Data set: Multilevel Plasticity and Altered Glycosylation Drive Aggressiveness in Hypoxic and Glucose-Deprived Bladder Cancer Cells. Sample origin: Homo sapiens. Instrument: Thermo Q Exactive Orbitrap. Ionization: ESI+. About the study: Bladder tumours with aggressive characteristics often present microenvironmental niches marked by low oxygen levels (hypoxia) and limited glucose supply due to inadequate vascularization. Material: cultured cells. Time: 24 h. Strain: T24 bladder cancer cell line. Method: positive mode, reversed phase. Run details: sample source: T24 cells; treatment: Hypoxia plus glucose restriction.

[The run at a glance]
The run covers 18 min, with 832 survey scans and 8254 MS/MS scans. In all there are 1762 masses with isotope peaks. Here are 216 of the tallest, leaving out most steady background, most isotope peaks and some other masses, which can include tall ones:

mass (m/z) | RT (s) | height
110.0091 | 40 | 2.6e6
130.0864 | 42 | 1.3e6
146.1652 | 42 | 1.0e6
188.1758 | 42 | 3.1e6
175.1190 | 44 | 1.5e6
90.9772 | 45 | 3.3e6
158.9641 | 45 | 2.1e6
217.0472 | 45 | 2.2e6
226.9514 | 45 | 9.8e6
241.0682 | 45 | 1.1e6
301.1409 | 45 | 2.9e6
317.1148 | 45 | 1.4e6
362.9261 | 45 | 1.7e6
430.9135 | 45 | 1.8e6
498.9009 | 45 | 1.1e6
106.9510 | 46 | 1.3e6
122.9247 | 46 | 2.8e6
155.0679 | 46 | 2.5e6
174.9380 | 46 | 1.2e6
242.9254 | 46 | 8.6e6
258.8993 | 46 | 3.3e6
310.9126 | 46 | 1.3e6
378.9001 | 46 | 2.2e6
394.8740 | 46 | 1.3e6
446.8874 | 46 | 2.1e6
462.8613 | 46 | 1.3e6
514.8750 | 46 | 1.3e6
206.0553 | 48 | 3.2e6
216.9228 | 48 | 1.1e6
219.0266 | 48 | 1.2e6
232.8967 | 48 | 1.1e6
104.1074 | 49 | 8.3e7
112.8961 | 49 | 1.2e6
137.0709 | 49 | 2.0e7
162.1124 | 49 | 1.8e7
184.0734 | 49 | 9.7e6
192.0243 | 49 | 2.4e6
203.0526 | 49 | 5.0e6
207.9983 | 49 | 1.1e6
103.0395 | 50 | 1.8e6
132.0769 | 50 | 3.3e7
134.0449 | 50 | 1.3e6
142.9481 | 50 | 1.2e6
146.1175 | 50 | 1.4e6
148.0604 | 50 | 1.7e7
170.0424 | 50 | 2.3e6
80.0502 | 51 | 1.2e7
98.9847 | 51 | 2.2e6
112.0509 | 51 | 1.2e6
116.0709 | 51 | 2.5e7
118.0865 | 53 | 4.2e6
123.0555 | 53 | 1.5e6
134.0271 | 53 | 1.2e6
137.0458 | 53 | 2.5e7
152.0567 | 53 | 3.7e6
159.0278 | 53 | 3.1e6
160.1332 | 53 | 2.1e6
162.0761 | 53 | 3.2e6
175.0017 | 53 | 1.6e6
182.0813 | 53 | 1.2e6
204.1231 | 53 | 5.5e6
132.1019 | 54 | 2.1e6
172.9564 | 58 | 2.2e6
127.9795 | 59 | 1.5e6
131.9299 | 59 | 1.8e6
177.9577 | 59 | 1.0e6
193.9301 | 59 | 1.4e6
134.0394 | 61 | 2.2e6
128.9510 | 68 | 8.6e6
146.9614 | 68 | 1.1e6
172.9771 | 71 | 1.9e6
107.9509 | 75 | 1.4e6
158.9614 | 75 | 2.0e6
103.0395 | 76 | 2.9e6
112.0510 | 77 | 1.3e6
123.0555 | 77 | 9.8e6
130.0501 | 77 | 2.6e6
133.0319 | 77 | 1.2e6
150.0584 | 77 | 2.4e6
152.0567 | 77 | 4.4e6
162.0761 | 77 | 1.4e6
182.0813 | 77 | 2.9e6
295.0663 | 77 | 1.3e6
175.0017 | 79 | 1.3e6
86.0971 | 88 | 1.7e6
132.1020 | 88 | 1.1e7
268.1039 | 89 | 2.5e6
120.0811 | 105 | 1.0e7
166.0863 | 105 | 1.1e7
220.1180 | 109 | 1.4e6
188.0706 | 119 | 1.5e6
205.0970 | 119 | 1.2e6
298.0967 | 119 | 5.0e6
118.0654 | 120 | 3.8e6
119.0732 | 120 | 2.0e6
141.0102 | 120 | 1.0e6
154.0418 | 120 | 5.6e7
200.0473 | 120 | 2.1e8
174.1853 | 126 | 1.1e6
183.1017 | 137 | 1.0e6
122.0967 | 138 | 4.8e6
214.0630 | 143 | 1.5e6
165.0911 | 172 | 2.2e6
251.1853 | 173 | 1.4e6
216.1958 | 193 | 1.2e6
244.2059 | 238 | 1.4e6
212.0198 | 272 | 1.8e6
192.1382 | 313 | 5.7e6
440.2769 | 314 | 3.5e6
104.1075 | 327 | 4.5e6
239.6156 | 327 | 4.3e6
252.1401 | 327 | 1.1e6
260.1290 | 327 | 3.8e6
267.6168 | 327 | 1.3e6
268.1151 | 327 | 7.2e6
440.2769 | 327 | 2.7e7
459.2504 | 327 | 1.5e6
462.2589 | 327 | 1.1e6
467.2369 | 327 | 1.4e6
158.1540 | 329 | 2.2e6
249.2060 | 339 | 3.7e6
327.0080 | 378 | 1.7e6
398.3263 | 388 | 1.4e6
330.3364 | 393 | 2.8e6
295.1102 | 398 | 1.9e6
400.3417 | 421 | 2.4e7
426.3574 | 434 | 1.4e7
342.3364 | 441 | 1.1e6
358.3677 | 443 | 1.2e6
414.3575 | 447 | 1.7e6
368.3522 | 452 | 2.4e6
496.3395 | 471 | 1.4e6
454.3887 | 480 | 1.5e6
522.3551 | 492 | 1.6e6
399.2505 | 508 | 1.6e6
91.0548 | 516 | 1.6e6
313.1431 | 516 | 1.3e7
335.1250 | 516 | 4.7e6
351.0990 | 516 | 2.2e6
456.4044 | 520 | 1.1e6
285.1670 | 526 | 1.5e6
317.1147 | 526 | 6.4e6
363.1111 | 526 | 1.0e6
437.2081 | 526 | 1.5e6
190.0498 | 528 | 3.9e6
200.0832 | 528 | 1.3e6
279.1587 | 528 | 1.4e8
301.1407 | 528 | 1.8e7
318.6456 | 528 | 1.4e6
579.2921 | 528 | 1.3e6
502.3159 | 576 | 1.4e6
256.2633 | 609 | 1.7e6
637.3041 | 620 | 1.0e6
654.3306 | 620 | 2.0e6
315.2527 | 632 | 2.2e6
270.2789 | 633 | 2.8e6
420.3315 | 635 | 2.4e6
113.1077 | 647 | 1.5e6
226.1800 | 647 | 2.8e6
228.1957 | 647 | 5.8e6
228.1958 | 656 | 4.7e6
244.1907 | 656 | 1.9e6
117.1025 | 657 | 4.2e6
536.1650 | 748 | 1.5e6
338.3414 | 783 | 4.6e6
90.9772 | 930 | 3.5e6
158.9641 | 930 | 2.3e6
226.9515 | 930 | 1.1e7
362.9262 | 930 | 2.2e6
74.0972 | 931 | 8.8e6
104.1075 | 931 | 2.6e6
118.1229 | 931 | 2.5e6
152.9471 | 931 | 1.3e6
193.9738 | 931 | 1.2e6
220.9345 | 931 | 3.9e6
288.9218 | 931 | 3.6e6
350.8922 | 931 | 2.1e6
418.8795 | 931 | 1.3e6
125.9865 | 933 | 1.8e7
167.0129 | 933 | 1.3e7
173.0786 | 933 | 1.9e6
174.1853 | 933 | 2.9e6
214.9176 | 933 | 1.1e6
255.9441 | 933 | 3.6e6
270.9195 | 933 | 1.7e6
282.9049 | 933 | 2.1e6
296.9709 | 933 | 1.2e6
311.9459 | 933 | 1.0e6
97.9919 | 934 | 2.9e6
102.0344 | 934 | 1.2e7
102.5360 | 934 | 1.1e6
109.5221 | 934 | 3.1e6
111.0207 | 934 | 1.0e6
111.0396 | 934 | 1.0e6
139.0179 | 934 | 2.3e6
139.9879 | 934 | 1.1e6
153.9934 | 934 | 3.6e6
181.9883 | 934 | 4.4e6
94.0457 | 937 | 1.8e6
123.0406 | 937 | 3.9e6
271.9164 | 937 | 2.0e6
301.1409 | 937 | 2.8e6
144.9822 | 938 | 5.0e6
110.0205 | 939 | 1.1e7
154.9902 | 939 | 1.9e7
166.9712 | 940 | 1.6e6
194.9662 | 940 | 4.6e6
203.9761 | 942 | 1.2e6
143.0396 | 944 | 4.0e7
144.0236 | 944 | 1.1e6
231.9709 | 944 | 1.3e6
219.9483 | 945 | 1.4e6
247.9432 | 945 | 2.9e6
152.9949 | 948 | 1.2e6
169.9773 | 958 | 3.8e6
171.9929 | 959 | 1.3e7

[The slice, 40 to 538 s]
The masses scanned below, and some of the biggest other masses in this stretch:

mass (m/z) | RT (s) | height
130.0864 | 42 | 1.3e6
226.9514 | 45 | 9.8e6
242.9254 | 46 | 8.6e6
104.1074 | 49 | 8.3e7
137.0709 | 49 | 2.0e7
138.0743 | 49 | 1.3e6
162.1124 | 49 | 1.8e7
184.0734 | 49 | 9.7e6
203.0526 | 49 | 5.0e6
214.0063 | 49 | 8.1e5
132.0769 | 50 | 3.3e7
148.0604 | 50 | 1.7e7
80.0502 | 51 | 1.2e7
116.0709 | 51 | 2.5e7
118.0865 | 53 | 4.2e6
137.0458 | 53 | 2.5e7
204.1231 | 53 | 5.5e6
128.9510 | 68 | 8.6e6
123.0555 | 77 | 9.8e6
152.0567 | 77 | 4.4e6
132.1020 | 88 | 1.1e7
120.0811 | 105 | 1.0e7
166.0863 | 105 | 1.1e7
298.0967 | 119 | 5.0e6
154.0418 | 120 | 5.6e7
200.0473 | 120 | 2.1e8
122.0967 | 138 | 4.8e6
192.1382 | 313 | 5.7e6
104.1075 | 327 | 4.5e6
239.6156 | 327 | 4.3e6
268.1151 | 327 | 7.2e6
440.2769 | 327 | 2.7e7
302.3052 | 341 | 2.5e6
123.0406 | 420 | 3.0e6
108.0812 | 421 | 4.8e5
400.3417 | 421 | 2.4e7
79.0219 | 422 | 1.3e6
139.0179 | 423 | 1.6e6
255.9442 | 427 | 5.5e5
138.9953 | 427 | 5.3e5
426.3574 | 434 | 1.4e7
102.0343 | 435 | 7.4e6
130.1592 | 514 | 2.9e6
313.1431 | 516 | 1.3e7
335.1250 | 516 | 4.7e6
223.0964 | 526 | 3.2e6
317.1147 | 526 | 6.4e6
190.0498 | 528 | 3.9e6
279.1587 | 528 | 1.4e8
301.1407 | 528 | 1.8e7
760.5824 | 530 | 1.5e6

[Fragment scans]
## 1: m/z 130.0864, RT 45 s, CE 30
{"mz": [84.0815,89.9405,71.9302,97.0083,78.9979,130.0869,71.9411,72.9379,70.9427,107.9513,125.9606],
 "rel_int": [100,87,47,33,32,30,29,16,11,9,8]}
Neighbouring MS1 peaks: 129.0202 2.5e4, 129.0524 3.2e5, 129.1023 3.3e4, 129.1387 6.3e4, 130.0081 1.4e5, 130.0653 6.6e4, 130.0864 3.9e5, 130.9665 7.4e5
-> C6H12NO2+; most likely C6H11NO2 as [M+H]+. No structure assigned. Much of the strong signal is not assigned to this ion.

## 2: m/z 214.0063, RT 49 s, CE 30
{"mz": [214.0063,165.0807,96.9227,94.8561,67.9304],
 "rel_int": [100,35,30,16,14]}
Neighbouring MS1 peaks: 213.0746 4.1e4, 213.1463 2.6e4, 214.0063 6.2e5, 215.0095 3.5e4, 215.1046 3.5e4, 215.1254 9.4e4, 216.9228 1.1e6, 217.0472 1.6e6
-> Likely inorganic or metal-containing ion. (p = 0.65)

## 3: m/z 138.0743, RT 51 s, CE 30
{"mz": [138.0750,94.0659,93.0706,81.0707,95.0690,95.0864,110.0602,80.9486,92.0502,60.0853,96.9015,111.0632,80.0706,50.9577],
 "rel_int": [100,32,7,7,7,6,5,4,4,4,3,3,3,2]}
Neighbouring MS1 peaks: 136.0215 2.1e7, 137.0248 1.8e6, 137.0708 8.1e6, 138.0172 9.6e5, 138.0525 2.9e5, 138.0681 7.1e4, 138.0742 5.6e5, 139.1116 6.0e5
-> [M]+ of C7H9N2O, probably 1-Methylnicotinamide, C[n+]1cccc(C(N)=O)c1. What was isolated is the M+1 isotope of that ion. (p = 0.82) The spectrum may be mixed.

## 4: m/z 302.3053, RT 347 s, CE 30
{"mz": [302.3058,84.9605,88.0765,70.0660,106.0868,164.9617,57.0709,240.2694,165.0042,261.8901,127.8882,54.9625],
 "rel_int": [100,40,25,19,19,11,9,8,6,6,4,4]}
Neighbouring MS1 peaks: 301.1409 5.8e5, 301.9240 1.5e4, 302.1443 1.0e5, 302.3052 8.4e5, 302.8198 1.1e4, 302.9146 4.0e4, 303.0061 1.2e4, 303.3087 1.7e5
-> Ion formula C18H40NO2+; adduct and structure open. (p = 0.99). Class: Fatty Acyls.
Peaks: 302.3058 C18H40NO2+ (precursor) | 240.2694 C16H34N+ (C2H6O2 lost) | 57.0709 C4H9+

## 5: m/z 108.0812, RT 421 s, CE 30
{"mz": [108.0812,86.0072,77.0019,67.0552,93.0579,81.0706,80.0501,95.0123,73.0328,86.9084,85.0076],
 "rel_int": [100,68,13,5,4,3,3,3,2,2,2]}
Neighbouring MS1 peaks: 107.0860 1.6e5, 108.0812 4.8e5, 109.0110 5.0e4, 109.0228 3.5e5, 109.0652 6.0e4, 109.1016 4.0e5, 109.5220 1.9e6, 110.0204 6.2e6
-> Tentative composition C7H10N+. This spectrum alone may not be enough to confirm it.

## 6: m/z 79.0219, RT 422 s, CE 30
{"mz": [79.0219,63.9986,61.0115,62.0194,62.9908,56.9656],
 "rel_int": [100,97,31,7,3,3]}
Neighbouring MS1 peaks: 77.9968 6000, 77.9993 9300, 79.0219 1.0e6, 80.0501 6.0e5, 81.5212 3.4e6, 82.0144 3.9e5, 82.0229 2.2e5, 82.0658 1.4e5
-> Tentative composition C2H7OS+. (p = 0.90).
Peaks: 79.0219 C2H7OS+ (precursor) | 61.0115 C2H5S+ (H2O lost)
Ranked candidates for C2H6OS [M+H]+: Dimethyl sulfoxide, C[S+](C)[O-] (0.41) | 2-Mercaptoethanol, OCCS (0.04) | something else (0.55)

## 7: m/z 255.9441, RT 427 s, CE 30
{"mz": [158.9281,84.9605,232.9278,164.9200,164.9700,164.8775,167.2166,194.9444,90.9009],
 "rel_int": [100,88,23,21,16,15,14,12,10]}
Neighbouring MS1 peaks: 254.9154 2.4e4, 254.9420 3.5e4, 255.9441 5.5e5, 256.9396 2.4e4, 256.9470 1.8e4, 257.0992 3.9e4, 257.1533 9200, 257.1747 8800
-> Likely inorganic or metal-containing ion. A better scan would help confirm this. (p = 0.78)

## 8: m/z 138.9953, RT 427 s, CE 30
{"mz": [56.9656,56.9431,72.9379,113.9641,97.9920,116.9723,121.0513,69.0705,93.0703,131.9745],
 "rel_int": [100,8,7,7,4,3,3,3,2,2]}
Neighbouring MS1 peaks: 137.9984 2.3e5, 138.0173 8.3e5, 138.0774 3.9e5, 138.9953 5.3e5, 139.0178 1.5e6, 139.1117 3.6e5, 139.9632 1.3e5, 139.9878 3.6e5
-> Likely inorganic or metal-containing ion. (p = 0.80) The spectrum may be mixed.

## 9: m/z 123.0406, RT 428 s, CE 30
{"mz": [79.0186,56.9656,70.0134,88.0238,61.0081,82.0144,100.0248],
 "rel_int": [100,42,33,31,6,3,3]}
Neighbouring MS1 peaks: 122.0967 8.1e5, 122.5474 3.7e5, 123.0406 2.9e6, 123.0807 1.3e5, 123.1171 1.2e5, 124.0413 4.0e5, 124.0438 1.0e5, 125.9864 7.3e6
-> Reads as magnesium adduct ion (MgC4H7N2O+). (p = 0.75)

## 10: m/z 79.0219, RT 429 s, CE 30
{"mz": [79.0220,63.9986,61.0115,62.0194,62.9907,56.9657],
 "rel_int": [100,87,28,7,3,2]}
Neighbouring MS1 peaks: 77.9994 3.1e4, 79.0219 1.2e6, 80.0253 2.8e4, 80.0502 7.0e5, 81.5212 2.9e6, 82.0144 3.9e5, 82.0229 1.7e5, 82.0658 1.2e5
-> Tentative composition C2H7OS+. (p = 0.90).
Peaks: 79.0220 C2H7OS+ (precursor) | 61.0115 C2H5S+ (H2O lost)
Ranked candidates for C2H6OS [M+H]+: Dimethyl sulfoxide, C[S+](C)[O-] (0.41) | 2-Mercaptoethanol, OCCS (0.04) | something else (0.55)

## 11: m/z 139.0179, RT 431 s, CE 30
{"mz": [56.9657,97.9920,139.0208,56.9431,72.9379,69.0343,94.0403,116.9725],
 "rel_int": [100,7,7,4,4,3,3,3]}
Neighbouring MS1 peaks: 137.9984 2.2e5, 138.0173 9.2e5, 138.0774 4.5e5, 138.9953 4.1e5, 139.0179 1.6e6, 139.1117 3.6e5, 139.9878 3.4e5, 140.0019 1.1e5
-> Likely inorganic or metal-containing ion. (p = 0.80)

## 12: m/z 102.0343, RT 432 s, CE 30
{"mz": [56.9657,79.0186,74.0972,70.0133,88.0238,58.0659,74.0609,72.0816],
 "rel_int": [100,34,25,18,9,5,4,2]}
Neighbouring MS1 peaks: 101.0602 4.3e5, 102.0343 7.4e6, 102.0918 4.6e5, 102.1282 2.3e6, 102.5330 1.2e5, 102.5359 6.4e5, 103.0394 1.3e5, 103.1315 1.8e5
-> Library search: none. No formula scored well.

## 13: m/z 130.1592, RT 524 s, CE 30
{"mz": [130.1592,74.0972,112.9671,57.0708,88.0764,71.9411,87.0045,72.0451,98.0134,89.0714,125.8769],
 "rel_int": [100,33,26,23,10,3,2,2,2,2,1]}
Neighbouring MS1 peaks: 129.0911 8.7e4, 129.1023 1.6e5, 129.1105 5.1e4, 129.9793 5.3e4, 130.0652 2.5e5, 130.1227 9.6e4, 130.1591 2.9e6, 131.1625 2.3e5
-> Ion formula C8H20N+; adduct and structure open. (p = 0.99).
Peaks: 130.1592 C8H20N+ (precursor) | 74.0972 C4H12N+ (C4H8 lost) | 57.0708 C4H9+ (C4H11N lost)

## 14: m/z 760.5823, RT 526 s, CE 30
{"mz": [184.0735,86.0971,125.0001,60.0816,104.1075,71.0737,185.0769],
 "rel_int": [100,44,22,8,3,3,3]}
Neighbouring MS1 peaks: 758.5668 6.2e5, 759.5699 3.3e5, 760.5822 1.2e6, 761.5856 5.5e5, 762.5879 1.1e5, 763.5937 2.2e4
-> [M+H]+ of PC 34:1, C42H82NO8P (rule-based lipid annotation).
Peaks: 184.0735 C5H15NO4P+ | 125.0001 C2H6O4P+ | 86.0971 C5H12N+ | 60.0816 C3H10N+

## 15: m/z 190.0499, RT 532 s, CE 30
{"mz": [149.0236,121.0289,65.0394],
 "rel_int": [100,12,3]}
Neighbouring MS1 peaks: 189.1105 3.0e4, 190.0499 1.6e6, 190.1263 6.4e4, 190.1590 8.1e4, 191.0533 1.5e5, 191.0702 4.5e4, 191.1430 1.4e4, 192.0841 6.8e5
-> Ion formula C10H8NO3+; adduct and structure open. (p = 0.99).
Peaks: 149.0236 C8H5O3+ (C2H3N lost) | 121.0289 C7H5O2+ (C3H3NO lost)

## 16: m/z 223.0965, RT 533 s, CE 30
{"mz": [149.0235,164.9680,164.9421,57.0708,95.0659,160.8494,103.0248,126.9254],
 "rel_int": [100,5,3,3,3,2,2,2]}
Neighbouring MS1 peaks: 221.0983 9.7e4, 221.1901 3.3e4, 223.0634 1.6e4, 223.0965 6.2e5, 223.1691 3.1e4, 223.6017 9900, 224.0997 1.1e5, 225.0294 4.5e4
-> C12H15O4+; most likely C12H14O4 as [M+H]+. No structure assigned. (p = 0.95).
Peaks: 149.0235 C8H5O3+ (C4H10O lost)
Ranked candidates for C12H14O4 [M+H]+: Diethyl phthalate, CCOC(=O)c1ccccc1C(=O)OCC (0.47) | Monobutyl phthalate, CCCCOC(=O)c1ccccc1C(=O)O (0.19) | something else (0.34)

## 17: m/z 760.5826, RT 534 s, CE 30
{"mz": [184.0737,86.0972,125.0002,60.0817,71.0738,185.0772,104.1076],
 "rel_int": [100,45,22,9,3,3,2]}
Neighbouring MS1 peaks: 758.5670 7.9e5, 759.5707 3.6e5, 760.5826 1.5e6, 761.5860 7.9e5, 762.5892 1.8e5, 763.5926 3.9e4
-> phosphatidylcholine; PC 34:1; C42H82NO8P; [M+H]+.
Peaks: 184.0737 C5H15NO4P+ | 125.0002 C2H6O4P+ | 86.0972 C5H12N+ | 60.0817 C3H10N+

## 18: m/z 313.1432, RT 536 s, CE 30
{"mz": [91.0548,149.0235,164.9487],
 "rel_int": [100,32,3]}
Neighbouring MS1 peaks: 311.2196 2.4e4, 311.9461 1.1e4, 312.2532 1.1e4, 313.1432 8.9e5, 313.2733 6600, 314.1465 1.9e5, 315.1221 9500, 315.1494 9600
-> [M+H]+ of C19H20O4: Benzyl butyl phthalate, CCCCOC(=O)c1ccccc1C(=O)OCc1ccccc1, or an isomer much like it. (p = 0.96).
Peaks: 149.0235 C8H5O3+ | 91.0548 C7H7+

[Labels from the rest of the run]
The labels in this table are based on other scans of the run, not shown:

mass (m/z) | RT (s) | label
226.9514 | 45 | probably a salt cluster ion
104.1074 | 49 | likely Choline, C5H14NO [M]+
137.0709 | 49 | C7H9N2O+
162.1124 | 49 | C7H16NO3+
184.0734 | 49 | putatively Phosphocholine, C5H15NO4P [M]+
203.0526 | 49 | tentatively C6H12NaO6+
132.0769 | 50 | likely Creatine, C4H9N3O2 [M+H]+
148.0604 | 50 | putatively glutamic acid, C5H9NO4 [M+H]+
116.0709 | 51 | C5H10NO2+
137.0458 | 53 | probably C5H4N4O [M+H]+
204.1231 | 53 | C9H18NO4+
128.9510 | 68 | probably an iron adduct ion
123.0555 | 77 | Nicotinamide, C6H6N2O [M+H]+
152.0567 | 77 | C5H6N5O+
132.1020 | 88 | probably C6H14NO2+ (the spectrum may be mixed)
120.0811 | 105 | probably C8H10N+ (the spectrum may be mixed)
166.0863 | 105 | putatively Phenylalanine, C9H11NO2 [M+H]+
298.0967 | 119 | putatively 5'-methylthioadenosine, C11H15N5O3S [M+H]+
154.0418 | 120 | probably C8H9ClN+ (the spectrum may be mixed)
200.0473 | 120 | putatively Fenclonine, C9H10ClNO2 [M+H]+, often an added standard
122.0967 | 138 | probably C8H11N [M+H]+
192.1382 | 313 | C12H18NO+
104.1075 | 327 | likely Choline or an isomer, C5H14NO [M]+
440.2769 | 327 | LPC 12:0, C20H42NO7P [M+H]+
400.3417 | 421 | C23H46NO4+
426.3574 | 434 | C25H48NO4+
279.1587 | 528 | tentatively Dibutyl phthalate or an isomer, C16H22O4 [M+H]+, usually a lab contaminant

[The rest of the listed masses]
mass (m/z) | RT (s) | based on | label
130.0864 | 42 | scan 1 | probably C6H11NO2 [M+H]+ (the spectrum may be mixed)
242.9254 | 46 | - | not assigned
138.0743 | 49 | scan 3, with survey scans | probably an isotope peak of 137.0709
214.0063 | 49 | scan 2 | probably an inorganic or metal-containing ion
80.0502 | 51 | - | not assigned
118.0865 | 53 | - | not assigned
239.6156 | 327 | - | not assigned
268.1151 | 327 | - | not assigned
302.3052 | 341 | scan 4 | C18H40NO2+
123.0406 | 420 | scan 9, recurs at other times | probably a magnesium adduct ion (perhaps background, or a peak's tail)
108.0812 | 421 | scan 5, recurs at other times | tentatively C7H10N+ (perhaps background, or a peak's tail)
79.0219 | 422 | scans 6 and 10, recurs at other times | tentatively C2H7OS+ (perhaps background, or a peak's tail)
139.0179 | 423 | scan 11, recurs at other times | probably an inorganic or metal-containing ion (perhaps background, or a peak's tail)
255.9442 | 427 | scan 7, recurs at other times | probably an inorganic or metal-containing ion (perhaps background, or a peak's tail)
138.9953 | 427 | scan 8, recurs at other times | probably an inorganic or metal-containing ion (perhaps background, or a peak's tail)
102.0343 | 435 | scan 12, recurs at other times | not assigned (perhaps background, or a peak's tail)
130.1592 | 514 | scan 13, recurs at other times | C8H20N+ (perhaps background, or a peak's tail)
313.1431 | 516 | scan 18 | Benzyl butyl phthalate or an isomer, C19H20O4 [M+H]+, usually a lab contaminant
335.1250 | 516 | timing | probably [M+Na]+ of the molecule that gives 313.1431 (Benzyl butyl phthalate or an isomer), usually a lab contaminant
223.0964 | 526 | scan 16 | probably C12H14O4 [M+H]+
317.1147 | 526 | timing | probably [M+K]+ of the molecule that gives 279.1587 (tentatively Dibutyl phthalate or an isomer), usually a lab contaminant
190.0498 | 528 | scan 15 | C10H8NO3+
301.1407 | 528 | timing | probably [M+Na]+ of the molecule that gives 279.1587 (tentatively Dibutyl phthalate or an isomer), usually a lab contaminant
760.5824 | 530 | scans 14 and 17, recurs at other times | PC 34:1, C42H82NO8P [M+H]+ (perhaps background, or a peak's tail)

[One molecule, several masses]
- At 516 s, 2 masses probably come from one molecule, Benzyl butyl phthalate or an isomer (C19H20O4), usually a lab contaminant: 313.1431 [M+H]+ and 335.1250 [M+Na]+.
- At 528 s, 3 masses probably come from one molecule, tentatively Dibutyl phthalate or an isomer (C16H22O4), usually a lab contaminant: 279.1587 [M+H]+, 301.1407 [M+Na]+ and 317.1147 [M+K]+.